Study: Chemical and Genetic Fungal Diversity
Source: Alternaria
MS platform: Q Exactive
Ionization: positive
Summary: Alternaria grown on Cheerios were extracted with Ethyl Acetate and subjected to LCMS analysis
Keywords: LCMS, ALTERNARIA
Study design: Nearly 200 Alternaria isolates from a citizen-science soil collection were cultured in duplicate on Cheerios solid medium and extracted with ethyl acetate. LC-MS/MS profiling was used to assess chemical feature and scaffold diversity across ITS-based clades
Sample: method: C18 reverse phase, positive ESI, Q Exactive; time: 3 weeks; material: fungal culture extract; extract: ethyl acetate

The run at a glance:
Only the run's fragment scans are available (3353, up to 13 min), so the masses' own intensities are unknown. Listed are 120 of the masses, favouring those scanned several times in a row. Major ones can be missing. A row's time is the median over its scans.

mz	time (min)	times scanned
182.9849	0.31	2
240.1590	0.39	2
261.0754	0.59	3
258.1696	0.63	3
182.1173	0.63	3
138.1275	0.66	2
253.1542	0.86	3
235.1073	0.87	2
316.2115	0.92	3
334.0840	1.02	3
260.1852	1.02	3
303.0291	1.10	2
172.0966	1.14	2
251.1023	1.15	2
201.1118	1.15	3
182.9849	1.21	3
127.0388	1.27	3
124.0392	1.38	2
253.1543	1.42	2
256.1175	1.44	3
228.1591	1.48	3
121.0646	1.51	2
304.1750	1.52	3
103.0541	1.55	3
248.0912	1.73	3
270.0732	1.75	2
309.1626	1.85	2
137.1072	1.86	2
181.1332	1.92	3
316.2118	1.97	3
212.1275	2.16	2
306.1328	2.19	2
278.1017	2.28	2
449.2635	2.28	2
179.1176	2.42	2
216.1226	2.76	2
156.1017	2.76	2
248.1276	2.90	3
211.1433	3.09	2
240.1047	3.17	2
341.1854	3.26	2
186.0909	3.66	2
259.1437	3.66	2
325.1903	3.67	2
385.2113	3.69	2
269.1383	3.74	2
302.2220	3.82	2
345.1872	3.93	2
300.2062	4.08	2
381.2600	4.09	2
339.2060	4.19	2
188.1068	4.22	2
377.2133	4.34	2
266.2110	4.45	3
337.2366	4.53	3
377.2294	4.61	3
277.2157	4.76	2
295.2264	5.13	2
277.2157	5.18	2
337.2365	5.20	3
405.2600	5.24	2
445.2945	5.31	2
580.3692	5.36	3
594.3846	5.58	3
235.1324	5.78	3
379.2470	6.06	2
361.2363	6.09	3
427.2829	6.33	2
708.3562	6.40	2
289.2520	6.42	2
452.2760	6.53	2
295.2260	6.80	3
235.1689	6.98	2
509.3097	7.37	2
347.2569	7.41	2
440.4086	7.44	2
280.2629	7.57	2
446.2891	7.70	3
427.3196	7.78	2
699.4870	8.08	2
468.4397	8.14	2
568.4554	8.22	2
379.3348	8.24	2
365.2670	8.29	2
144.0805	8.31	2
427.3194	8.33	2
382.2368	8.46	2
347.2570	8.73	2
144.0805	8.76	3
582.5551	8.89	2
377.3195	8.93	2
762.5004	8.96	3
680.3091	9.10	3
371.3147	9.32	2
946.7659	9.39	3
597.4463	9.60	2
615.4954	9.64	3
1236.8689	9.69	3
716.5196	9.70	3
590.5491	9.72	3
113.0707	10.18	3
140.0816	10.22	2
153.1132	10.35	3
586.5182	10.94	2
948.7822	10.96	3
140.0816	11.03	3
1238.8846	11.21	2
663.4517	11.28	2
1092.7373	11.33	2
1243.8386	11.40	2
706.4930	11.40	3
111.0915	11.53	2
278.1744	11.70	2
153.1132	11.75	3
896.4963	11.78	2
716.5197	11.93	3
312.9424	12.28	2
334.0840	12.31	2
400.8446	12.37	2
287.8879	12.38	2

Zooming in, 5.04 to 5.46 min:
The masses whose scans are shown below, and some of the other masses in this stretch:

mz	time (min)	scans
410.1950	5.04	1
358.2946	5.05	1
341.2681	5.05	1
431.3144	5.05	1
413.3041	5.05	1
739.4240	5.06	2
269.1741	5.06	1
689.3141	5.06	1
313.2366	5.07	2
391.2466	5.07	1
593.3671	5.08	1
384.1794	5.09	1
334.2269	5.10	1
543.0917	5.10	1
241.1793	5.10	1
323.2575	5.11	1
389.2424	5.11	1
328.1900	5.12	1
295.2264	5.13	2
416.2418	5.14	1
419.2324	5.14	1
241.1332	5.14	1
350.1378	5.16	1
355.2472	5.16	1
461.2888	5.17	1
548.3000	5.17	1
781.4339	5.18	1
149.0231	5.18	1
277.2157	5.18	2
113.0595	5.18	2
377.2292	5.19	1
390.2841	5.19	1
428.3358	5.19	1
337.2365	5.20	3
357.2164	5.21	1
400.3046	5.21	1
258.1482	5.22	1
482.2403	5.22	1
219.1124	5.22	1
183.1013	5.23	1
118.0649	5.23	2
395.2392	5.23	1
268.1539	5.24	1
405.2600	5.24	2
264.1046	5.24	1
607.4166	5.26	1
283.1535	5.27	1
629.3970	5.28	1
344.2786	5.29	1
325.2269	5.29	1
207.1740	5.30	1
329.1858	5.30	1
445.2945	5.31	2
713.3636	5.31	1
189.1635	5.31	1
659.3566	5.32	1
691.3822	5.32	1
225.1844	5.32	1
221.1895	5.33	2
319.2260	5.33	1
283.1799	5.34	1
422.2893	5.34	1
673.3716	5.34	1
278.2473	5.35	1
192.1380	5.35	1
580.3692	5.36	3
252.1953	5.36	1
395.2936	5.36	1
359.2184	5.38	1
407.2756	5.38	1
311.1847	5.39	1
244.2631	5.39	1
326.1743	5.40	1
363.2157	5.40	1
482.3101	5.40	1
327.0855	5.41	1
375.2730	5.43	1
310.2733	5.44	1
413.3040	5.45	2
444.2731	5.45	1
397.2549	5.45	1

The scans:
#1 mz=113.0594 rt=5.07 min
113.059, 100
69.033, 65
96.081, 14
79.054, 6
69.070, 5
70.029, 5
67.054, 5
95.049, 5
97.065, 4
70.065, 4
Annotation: The ion is C6H9O2+.
Fragment ions:
113.059 = precursor
95.049 = C6H7O+ (H2O lost)
69.070 = C5H9+ (CO2 lost)
69.033 = C4H5O+ (C2H4O lost)
67.054 = C5H7+ (CH2O2 lost)
Chance of each structure for C6H10O3 [M+H-H2O]+:
(Hydroxyethyl)methacrylate, C=C(C)C(=O)OCCO 0.39
something else 0.61

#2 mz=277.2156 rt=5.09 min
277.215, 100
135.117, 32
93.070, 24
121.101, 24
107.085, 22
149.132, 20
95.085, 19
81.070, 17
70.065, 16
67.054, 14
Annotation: Formula only (level 4): ion C18H29O2+; adduct uncertain.
Fragment ions:
277.215 = precursor
149.132 = C11H17+
135.117 = C10H15+
121.101 = C9H13+
107.085 = C8H11+
95.085 = C7H11+
93.070 = C7H9+
81.070 = C6H9+
67.054 = C5H7+

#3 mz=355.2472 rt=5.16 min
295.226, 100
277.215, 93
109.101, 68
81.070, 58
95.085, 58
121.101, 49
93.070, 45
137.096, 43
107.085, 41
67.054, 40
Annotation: Ion C20H35O5+, likely [M+H]+ of C20H34O5; structure open.
Fragment ions:
295.226 = C18H31O3+ (C2H4O2 lost)
277.215 = C18H29O2+ (C2H6O3 lost)
137.096 = C9H13O+
121.101 = C9H13+
109.101 = C8H13+
107.085 = C8H11+
95.085 = C7H11+
93.070 = C7H9+
81.070 = C6H9+
67.054 = C5H7+

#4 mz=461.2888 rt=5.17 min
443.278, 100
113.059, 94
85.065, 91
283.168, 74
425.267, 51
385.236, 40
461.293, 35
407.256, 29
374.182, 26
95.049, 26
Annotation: The ion is C27H41O6+.
Fragment ions:
461.293 = precursor
443.278 = C27H39O5+ (H2O lost)
425.267 = C27H37O4+ (2 H2O lost)
407.256 = C27H35O3+ (3 H2O lost)
385.236 = C24H33O4+ (C3H8O2 lost)
283.168 = C19H23O2+
113.059 = C6H9O2+
95.049 = C6H7O+
85.065 = C5H9O+

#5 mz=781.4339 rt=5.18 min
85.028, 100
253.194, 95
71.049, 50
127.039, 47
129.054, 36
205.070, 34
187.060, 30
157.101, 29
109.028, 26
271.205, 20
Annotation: Ion C41H65O14+, likely [M+H]+ of C41H64O14; structure open. Class: Steroids and steroid derivatives.
Fragment ions:
271.205 = C19H27O+
253.194 = C19H25+
205.070 = C8H13O6+
187.060 = C8H11O5+
157.101 = C12H13+
129.054 = C6H9O3+
127.039 = C6H7O3+
109.028 = C6H5O2+
85.028 = C4H5O2+
71.049 = C4H7O+

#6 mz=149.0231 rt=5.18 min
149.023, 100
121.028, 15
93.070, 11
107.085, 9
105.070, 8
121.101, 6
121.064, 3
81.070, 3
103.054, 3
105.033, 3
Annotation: The ion is C8H5O3+.

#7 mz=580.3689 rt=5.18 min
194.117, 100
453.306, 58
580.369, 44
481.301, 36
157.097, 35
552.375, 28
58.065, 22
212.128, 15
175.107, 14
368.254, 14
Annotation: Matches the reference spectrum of 3-L-Valinedestruxin B. Formula C29H49N5O7, ion [M+H]+, structure C1(=O)CCNC(=O)C(C)N(C)C(=O)C(C(C)C)NC(=O)C(C(C)CC)NC(=O)C2CCCN2C(=O)C(CC(C)C)O1. No standard was run, so an isomer is possible.
Fragment ions:
580.369 = precursor
552.375 = C28H50N5O6+ (CO lost)
481.301 = C24H41N4O6+ (C5H9NO lost)
453.306 = C23H41N4O5+
368.254 = C19H34N3O4+
212.128 = C11H18NO3+
194.117 = C11H16NO2+
175.107 = C7H15N2O3+
157.097 = C7H13N2O2+
58.065 = C3H8N+

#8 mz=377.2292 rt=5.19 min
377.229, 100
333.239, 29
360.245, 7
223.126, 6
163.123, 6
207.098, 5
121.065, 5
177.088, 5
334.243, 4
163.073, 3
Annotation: Comes out with scan 3, and together they fit one molecule, C20H34O5, as [M+H]+ there and [M+Na]+ here. So this ion is probably C20H34NaO5+.
Fragment ions:
377.229 = precursor
333.239 = C19H34NaO3+ (CO2 lost)
207.098 = C10H16NaO3+
177.088 = C9H14NaO2+
163.073 = C8H12NaO2+
121.065 = C8H9O+

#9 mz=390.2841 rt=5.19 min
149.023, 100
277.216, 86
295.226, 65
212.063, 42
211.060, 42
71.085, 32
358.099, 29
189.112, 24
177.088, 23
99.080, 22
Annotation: Ion C20H40NO6+, likely [M+NH4]+ of C20H36O6; structure open.
Fragment ions:
295.226 = C18H31O3+
277.216 = C18H29O2+
189.112 = C9H17O4+
149.023 = C8H5O3+
99.080 = C6H11O+
71.085 = C5H11+

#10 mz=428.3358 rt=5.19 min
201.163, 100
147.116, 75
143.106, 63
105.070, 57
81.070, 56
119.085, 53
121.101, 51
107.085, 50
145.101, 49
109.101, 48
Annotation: Ion C24H46NO5+, likely [M+NH4]+ of C24H42O5; structure open.
Fragment ions:
201.163 = C15H21+
147.116 = C11H15+
145.101 = C11H13+
143.106 = C8H15O2+
121.101 = C9H13+
119.085 = C9H11+
109.101 = C8H13+
107.085 = C8H11+
105.070 = C8H9+
81.070 = C6H9+

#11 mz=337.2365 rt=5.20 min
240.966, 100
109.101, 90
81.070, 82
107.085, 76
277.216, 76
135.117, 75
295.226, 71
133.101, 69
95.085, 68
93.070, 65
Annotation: Comes out with scan 3, and the two masses fit one molecule, C20H34O5, as [M+H]+ there and [M+H-H2O]+ here. The ion is then C20H33O4+.
Fragment ions:
295.226 = C18H31O3+ (C2H2O lost)
277.216 = C18H29O2+ (C2H4O2 lost)
135.117 = C10H15+
133.101 = C10H13+
109.101 = C8H13+
107.085 = C8H11+
95.085 = C7H11+
93.070 = C7H9+
81.070 = C6H9+

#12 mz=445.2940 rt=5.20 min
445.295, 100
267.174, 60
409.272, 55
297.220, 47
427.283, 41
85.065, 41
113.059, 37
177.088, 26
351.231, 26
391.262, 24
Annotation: The ion is C27H41O5+.
Fragment ions:
445.295 = precursor
427.283 = C27H39O4+ (H2O lost)
409.272 = C27H37O3+ (2 H2O lost)
391.262 = C27H35O2+ (3 H2O lost)
351.231 = C24H31O2+
297.220 = C21H29O+
267.174 = C19H23O+
113.059 = C6H9O2+
85.065 = C5H9O+

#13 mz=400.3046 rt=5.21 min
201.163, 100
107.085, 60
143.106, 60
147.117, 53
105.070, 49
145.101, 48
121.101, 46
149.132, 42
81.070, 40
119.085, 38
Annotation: Ion C22H42NO5+, likely [M+NH4]+ of C22H38O5; structure open. Class: Prenol lipids.
Fragment ions:
201.163 = C15H21+
149.132 = C11H17+
147.117 = C11H15+
145.101 = C11H13+
143.106 = C8H15O2+
121.101 = C9H13+
119.085 = C9H11+
107.085 = C8H11+
105.070 = C8H9+
81.070 = C6H9+

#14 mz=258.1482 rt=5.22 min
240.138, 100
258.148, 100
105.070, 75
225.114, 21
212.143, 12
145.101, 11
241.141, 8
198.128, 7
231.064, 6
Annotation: The ion is C16H20NO2+.
Fragment ions:
258.148 = precursor
240.138 = C16H18NO+ (H2O lost)
225.114 = C15H15NO+•
212.143 = C15H18N+ (CH2O2 lost)
198.128 = C14H16N+ (C2H4O2 lost)
145.101 = C11H13+
105.070 = C8H9+

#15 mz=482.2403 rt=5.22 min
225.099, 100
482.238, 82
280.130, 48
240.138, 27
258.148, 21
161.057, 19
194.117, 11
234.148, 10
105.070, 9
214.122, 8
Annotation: Low-mass fragments fit 105.070 C8H9+. No confident formula. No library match.

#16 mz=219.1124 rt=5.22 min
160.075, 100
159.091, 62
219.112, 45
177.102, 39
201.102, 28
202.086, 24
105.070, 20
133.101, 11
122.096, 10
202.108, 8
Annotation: Ion C12H15N2O2+, likely [M+H]+ of C12H14N2O2; structure open.
Fragment ions:
219.112 = precursor
202.086 = C12H12NO2+ (NH3 lost)
201.102 = C12H13N2O+ (H2O lost)
177.102 = C10H13N2O+ (C2H2O lost)
160.075 = C10H10NO+ (C2H5NO lost)
159.091 = C10H11N2+ (C2H4O2 lost)
133.101 = C10H13+ (C2H2N2O2 lost)
122.096 = C8H12N+ (C4H3NO2 lost)
105.070 = C8H9+

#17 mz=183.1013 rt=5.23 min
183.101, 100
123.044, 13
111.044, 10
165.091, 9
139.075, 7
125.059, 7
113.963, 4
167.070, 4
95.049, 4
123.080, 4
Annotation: The ion is C10H15O3+.
Fragment ions:
183.101 = precursor
167.070 = C9H11O3+ (CH4 lost)
165.091 = C10H13O2+ (H2O lost)
139.075 = C8H11O2+ (C2H4O lost)
125.059 = C7H9O2+ (C3H6O lost)
123.080 = C8H11O+ (C2H4O2 lost)
123.044 = C7H7O2+ (C3H8O lost)
111.044 = C6H7O2+ (C4H8O lost)
95.049 = C6H7O+ (C4H8O2 lost)

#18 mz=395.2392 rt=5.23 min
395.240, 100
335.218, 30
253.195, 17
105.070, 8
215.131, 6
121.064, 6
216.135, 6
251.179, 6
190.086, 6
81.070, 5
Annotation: Comes out with scan 9, and together they fit one molecule, C20H36O6, as [M+NH4]+ there and [M+Na]+ here. The ion is then C20H36NaO6+.
Fragment ions:
395.240 = precursor
335.218 = C18H32NaO4+ (C2H4O2 lost)
253.195 = C19H25+
251.179 = C19H23+
121.064 = C8H9O+
105.070 = C8H9+
81.070 = C6H9+

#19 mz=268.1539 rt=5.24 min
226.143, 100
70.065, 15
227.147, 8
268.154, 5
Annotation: Tentative composition C14H22NO4+. Another ion of the same compound would help confirm this.
Fragment ions:
268.154 = precursor
226.143 = C12H20NO3+ (C2H2O lost)

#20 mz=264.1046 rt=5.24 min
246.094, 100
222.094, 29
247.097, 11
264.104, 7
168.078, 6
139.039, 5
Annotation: Ion C14H18NO2S+, likely [M+H]+ of C14H17NO2S; structure open.
Fragment ions:
264.104 = precursor
246.094 = C14H16NOS+ (H2O lost)
222.094 = C12H16NOS+ (C2H2O lost)

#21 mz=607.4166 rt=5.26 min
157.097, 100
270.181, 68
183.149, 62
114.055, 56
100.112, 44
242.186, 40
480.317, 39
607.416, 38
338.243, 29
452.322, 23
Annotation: Ion C31H55N6O6+, likely [M+H]+ of C31H54N6O6; structure open.
Fragment ions:
607.416 = precursor
480.317 = C24H42N5O5+
452.322 = C23H42N5O4+
338.243 = C18H32N3O3+
270.181 = C13H24N3O3+
242.186 = C12H24N3O2+
183.149 = C10H19N2O+
157.097 = C7H13N2O2+
114.055 = C5H8NO2+
100.112 = C6H14N+

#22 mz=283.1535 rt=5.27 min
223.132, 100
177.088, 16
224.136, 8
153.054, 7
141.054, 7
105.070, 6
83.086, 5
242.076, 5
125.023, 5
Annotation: Ion C15H23O5+, likely [M+H]+ of C15H22O5; structure open.
Fragment ions:
223.132 = C13H19O3+ (C2H4O2 lost)
153.054 = C8H9O3+
141.054 = C7H9O3+
125.023 = C6H5O3+
105.070 = C8H9+
83.086 = C6H11+

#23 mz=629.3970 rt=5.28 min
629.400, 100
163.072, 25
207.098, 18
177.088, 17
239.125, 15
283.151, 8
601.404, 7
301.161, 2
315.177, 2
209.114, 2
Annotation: Appears at about the same time as scan 21, and together they fit one molecule, C31H54N6O6, as [M+H]+ there and [M+Na]+ here. The ion is then C31H54N6NaO6+.
Fragment ions:
629.400 = precursor
601.404 = C30H54N6NaO5+ (CO lost)

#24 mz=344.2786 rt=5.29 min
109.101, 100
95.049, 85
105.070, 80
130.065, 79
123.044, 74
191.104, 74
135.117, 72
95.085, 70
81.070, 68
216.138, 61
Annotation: Tentative composition C19H38NO4+.
Fragment ions:
135.117 = C10H15+
123.044 = C7H7O2+
109.101 = C8H13+
105.070 = C8H9+
95.085 = C7H11+
95.049 = C6H7O+
81.070 = C6H9+

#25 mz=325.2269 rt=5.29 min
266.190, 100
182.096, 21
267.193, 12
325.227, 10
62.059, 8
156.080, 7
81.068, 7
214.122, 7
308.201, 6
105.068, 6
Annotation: The ion is C21H29N2O+.
Fragment ions:
325.227 = precursor
308.201 = C21H26NO+ (NH3 lost)
266.190 = C19H24N+ (C2H5NO lost)
214.122 = C14H16NO+
182.096 = C13H12N+
156.080 = C11H10N+
62.059 = C2H8NO+

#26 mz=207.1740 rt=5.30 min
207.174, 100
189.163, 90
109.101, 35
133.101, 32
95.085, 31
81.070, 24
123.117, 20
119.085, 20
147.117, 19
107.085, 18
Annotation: The ion is C14H23O+.
Fragment ions:
207.174 = precursor
189.163 = C14H21+ (H2O lost)
147.117 = C11H15+ (C3H8O lost)
133.101 = C10H13+ (C4H10O lost)
123.117 = C9H15+ (C5H8O lost)
119.085 = C9H11+ (C5H12O lost)
109.101 = C8H13+ (C6H10O lost)
107.085 = C8H11+
95.085 = C7H11+
81.070 = C6H9+

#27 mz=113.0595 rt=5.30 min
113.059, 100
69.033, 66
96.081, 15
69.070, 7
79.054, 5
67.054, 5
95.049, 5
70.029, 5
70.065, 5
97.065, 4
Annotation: The ion is C6H9O2+.
Fragment ions:
113.059 = precursor
95.049 = C6H7O+ (H2O lost)
69.070 = C5H9+ (CO2 lost)
69.033 = C4H5O+ (C2H4O lost)
67.054 = C5H7+ (CH2O2 lost)
Chance of each structure for C6H10O3 [M+H-H2O]+:
(Hydroxyethyl)methacrylate, C=C(C)C(=O)OCCO 0.39
something else 0.61

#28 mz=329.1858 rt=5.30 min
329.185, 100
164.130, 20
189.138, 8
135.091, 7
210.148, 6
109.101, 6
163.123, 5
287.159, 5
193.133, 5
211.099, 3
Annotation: Tentative formulas, best first: C19H25N2O3+ 0.84. Top candidate: [M+H]+ of C19H24N2O3. If C19H25N2O3+: assigned product ions: 210.148 C12H20NO2+, 193.133 C11H17N2O+, 189.138 C12H17N2+, 163.123 C10H15N2+, 135.091 C8H11N2+, 109.101 C8H13+. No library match.

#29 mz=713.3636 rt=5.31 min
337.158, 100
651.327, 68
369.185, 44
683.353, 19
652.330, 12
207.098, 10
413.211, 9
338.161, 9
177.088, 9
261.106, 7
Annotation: Precursor loses CH2O to 683.353. No confident formula. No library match.

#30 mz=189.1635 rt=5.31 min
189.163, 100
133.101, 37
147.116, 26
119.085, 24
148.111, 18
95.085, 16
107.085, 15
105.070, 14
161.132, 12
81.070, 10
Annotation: The ion is C14H21+.
Fragment ions:
189.163 = precursor
161.132 = C12H17+ (C2H4 lost)
147.116 = C11H15+ (C3H6 lost)
133.101 = C10H13+ (C4H8 lost)
119.085 = C9H11+ (C5H10 lost)
107.085 = C8H11+ (C6H10 lost)
105.070 = C8H9+ (C6H12 lost)
95.085 = C7H11+ (C7H10 lost)
81.070 = C6H9+

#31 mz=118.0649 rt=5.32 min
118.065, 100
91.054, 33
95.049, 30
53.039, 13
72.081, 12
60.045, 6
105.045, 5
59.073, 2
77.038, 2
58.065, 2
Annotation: The ion is C8H8N+.

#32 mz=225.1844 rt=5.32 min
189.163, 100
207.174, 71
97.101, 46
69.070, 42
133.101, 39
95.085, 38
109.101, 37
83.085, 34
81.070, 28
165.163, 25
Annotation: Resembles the [M+H-H2O]+ spectrum of 12-Hydroxy lauric acid (O=C(O)CCCCCCCCCCCO, m/z 199.1693); the precursor differs by +C2H2. Ion formula C14H25O2+. Suggests C2H2 more (two carbons and a double bond). The formula is firmer than the structure.
Fragment ions:
207.174 = C14H23O+ (H2O lost)
189.163 = C14H21+ (2 H2O lost)
165.163 = C12H21+ (C2H4O2 lost)
109.101 = C8H13+
97.101 = C7H13+
95.085 = C7H11+
83.085 = C6H11+
81.070 = C6H9+
69.070 = C5H9+

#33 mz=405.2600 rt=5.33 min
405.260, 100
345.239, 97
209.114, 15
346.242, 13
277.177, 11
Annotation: Appears at about the same time as scan 13, and together they fit one molecule, C22H38O5, as [M+NH4]+ there and [M+Na]+ here. The ion is then C22H38NaO5+.
Fragment ions:
405.260 = precursor
345.239 = C20H34NaO3+ (C2H4O2 lost)
277.177 = C15H26NaO3+
209.114 = C10H18NaO3+

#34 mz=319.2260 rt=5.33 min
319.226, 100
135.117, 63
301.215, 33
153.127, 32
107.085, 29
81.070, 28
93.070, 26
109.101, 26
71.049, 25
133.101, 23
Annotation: The ion is C20H31O3+.
Fragment ions:
319.226 = precursor
301.215 = C20H29O2+ (H2O lost)
153.127 = C10H17O+
135.117 = C10H15+
133.101 = C10H13+
109.101 = C8H13+
107.085 = C8H11+
93.070 = C7H9+
81.070 = C6H9+
71.049 = C4H7O+

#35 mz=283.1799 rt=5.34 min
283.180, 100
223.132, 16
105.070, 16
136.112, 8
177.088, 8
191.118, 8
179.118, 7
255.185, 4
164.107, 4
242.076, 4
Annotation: Precursor loses CO to 255.185. Low-mass fragments fit 164.107 C10H14NO+, 136.112 C9H14N+, 105.070 C8H9+. No confident formula. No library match.

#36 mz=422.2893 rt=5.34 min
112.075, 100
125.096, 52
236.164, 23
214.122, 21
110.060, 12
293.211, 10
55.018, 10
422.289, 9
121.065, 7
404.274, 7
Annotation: Tentative composition C24H40NO5+.
Fragment ions:
422.289 = precursor
293.211 = C18H29O3+
236.164 = C14H22NO2+
214.122 = C14H16NO+
125.096 = C8H13O+
121.065 = C8H9O+
112.075 = C6H10NO+
110.060 = C6H8NO+
55.018 = C3H3O+

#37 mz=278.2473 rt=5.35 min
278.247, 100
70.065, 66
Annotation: Ion C18H32NO+, likely [M+H]+ of C18H31NO; structure open.
Fragment ions:
278.247 = precursor
70.065 = C4H8N+

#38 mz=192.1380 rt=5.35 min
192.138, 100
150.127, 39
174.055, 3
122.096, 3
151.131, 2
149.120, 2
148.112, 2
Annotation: Ion C12H18NO+, likely [M+H]+ of C12H17NO; structure open.
Fragment ions:
192.138 = precursor
150.127 = C10H16N+ (C2H2O lost)
148.112 = C10H14N+ (C2H4O lost)
122.096 = C8H12N+ (C4H6O lost)
Chance of each structure for C12H17NO [M+H]+:
N-(2,6-Diethylphenyl)acetamide, CCc1cccc(CC)c1NC(C)=O 0.12
something else 0.88

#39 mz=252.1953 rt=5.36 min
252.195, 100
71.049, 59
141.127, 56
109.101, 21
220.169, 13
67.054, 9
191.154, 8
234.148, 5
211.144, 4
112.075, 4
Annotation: The ion is C15H26NO2+.
Fragment ions:
252.195 = precursor
220.169 = C14H22NO+ (CH4O lost)
141.127 = C9H17O+
112.075 = C6H10NO+
109.101 = C8H13+
71.049 = C4H7O+
67.054 = C5H7+

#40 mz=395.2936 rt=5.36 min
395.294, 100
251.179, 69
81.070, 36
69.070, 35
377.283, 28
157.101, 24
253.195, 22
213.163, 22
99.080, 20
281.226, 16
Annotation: The ion is C27H39O2+.
Fragment ions:
395.294 = precursor
377.283 = C27H37O+ (H2O lost)
281.226 = C21H29+
253.195 = C19H25+
251.179 = C19H23+
213.163 = C16H21+
157.101 = C12H13+
99.080 = C6H11O+
81.070 = C6H9+
69.070 = C5H9+

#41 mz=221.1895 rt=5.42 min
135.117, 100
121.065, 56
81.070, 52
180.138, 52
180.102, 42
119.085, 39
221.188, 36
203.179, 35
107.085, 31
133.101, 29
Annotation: Ion C15H25O+, likely [M+H]+ of C15H24O; structure open.
Fragment ions:
221.188 = precursor
203.179 = C15H23+ (H2O lost)
135.117 = C10H15+ (C5H10O lost)
133.101 = C10H13+ (C5H12O lost)
121.065 = C8H9O+
119.085 = C9H11+
107.085 = C8H11+
81.070 = C6H9+

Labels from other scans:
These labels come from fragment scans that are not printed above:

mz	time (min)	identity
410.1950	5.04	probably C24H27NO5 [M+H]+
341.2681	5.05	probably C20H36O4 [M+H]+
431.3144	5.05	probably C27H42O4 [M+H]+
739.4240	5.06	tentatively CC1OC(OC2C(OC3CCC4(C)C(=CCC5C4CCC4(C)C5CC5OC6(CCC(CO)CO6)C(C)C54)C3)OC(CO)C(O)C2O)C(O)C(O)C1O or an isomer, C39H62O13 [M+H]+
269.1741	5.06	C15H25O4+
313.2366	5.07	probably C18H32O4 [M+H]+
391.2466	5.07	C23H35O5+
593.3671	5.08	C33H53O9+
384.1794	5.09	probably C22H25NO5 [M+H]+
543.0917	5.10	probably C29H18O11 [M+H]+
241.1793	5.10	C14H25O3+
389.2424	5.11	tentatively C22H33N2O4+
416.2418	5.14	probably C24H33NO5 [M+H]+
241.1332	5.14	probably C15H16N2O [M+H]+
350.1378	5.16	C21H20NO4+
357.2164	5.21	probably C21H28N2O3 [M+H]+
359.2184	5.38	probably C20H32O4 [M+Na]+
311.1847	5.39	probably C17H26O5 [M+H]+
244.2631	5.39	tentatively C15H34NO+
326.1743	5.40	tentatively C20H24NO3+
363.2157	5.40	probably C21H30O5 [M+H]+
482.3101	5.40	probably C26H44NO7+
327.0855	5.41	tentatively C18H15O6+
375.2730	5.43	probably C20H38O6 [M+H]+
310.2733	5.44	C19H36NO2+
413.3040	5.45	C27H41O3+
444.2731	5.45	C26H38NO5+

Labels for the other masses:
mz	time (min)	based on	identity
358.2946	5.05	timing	probably [M+NH4]+ of the molecule that gives 341.2681 (C20H36O4)
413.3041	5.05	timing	probably [M+H-H2O]+ of the molecule that gives 431.3144 (C27H42O4)
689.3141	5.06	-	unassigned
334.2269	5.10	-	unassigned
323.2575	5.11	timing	probably [M+H-H2O]+ of the molecule that gives 341.2681 (C20H36O4)
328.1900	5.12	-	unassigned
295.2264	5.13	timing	probably [M+H-H2O]+ of the molecule that gives 313.2366 (C18H32O4)
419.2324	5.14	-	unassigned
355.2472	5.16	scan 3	probably C20H34O5 [M+H]+
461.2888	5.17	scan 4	C27H41O6+
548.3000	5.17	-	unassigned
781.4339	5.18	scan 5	probably C41H64O14 [M+H]+
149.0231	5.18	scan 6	probably C8H5O3+
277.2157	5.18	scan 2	C18H29O2+
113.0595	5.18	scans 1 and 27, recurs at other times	C6H9O2+ (perhaps background, or a peak's tail)
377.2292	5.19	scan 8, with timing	probably [M+Na]+ of the molecule that gives 355.2472 (C20H34O5)
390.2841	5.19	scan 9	probably C20H36O6 [M+NH4]+
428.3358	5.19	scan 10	probably C24H42O5 [M+NH4]+
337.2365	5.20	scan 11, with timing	probably [M+H-H2O]+ of the molecule that gives 355.2472 (C20H34O5)
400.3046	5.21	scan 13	probably C22H38O5 [M+NH4]+
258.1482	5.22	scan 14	C16H20NO2+
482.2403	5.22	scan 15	unassigned
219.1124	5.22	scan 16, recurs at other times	probably C12H14N2O2 [M+H]+ (perhaps background, or a peak's tail)
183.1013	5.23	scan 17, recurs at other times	C10H15O3+ (perhaps background, or a peak's tail)
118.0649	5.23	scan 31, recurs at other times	probably C8H8N+ (perhaps background, or a peak's tail)
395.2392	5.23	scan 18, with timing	probably [M+Na]+ of the molecule that gives 390.2841 (C20H36O6)
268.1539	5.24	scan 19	tentatively C14H22NO4+
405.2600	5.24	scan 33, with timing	probably [M+Na]+ of the molecule that gives 400.3046 (C22H38O5)
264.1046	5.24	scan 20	probably C14H17NO2S [M+H]+
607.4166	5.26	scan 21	probably C31H54N6O6 [M+H]+
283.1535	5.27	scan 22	probably C15H22O5 [M+H]+
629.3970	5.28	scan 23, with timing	probably [M+Na]+ of the molecule that gives 607.4166 (C31H54N6O6)
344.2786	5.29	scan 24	tentatively C19H38NO4+
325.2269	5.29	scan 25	C21H29N2O+
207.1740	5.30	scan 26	C14H23O+
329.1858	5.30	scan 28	unassigned
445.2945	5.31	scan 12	C27H41O5+
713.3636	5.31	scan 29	unassigned
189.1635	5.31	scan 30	C14H21+
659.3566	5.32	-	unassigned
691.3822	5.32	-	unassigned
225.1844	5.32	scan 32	C14H25O2+
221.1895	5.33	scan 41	probably C15H24O [M+H]+
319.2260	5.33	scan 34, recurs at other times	C20H31O3+ (perhaps background, or a peak's tail)
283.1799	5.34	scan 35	unassigned
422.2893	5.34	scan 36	tentatively C24H40NO5+
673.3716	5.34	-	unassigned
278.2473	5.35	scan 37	probably C18H31NO [M+H]+
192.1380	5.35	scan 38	probably C12H17NO [M+H]+
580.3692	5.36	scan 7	putatively 3-L-Valinedestruxin B or an isomer, C29H49N5O7 [M+H]+
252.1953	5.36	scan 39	C15H26NO2+
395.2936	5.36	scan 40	C27H39O2+
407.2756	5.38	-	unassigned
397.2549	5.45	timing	probably [M+Na]+ of the molecule that gives 375.2730 (C20H38O6)

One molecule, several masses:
- At 5.05 min, 3 masses probably come from one molecule, C20H36O4: 341.2681 [M+H]+, 358.2946 [M+NH4]+ and 323.2575 [M+H-H2O]+.
- At 5.05 min, 2 masses probably come from one molecule, C27H42O4: 431.3144 [M+H]+ and 413.3041 [M+H-H2O]+.
- At 5.07 min, 2 masses probably come from one molecule, C18H32O4: 313.2366 [M+H]+ and 295.2264 [M+H-H2O]+.
- At 5.16 min, 3 masses probably come from one molecule, C20H34O5: 355.2472 [M+H]+, 377.2292 [M+Na]+ and 337.2365 [M+H-H2O]+.
- At 5.19 min, 2 masses probably come from one molecule, C20H36O6: 390.2841 [M+NH4]+ and 395.2392 [M+Na]+.
- At 5.21 min, 2 masses probably come from one molecule, C22H38O5: 400.3046 [M+NH4]+ and 405.2600 [M+Na]+.
- At 5.26 min, 2 masses probably come from one molecule, C31H54N6O6: 607.4166 [M+H]+ and 629.3970 [M+Na]+.
- At 5.43 min, 2 masses probably come from one molecule, C20H38O6: 375.2730 [M+H]+ and 397.2549 [M+Na]+.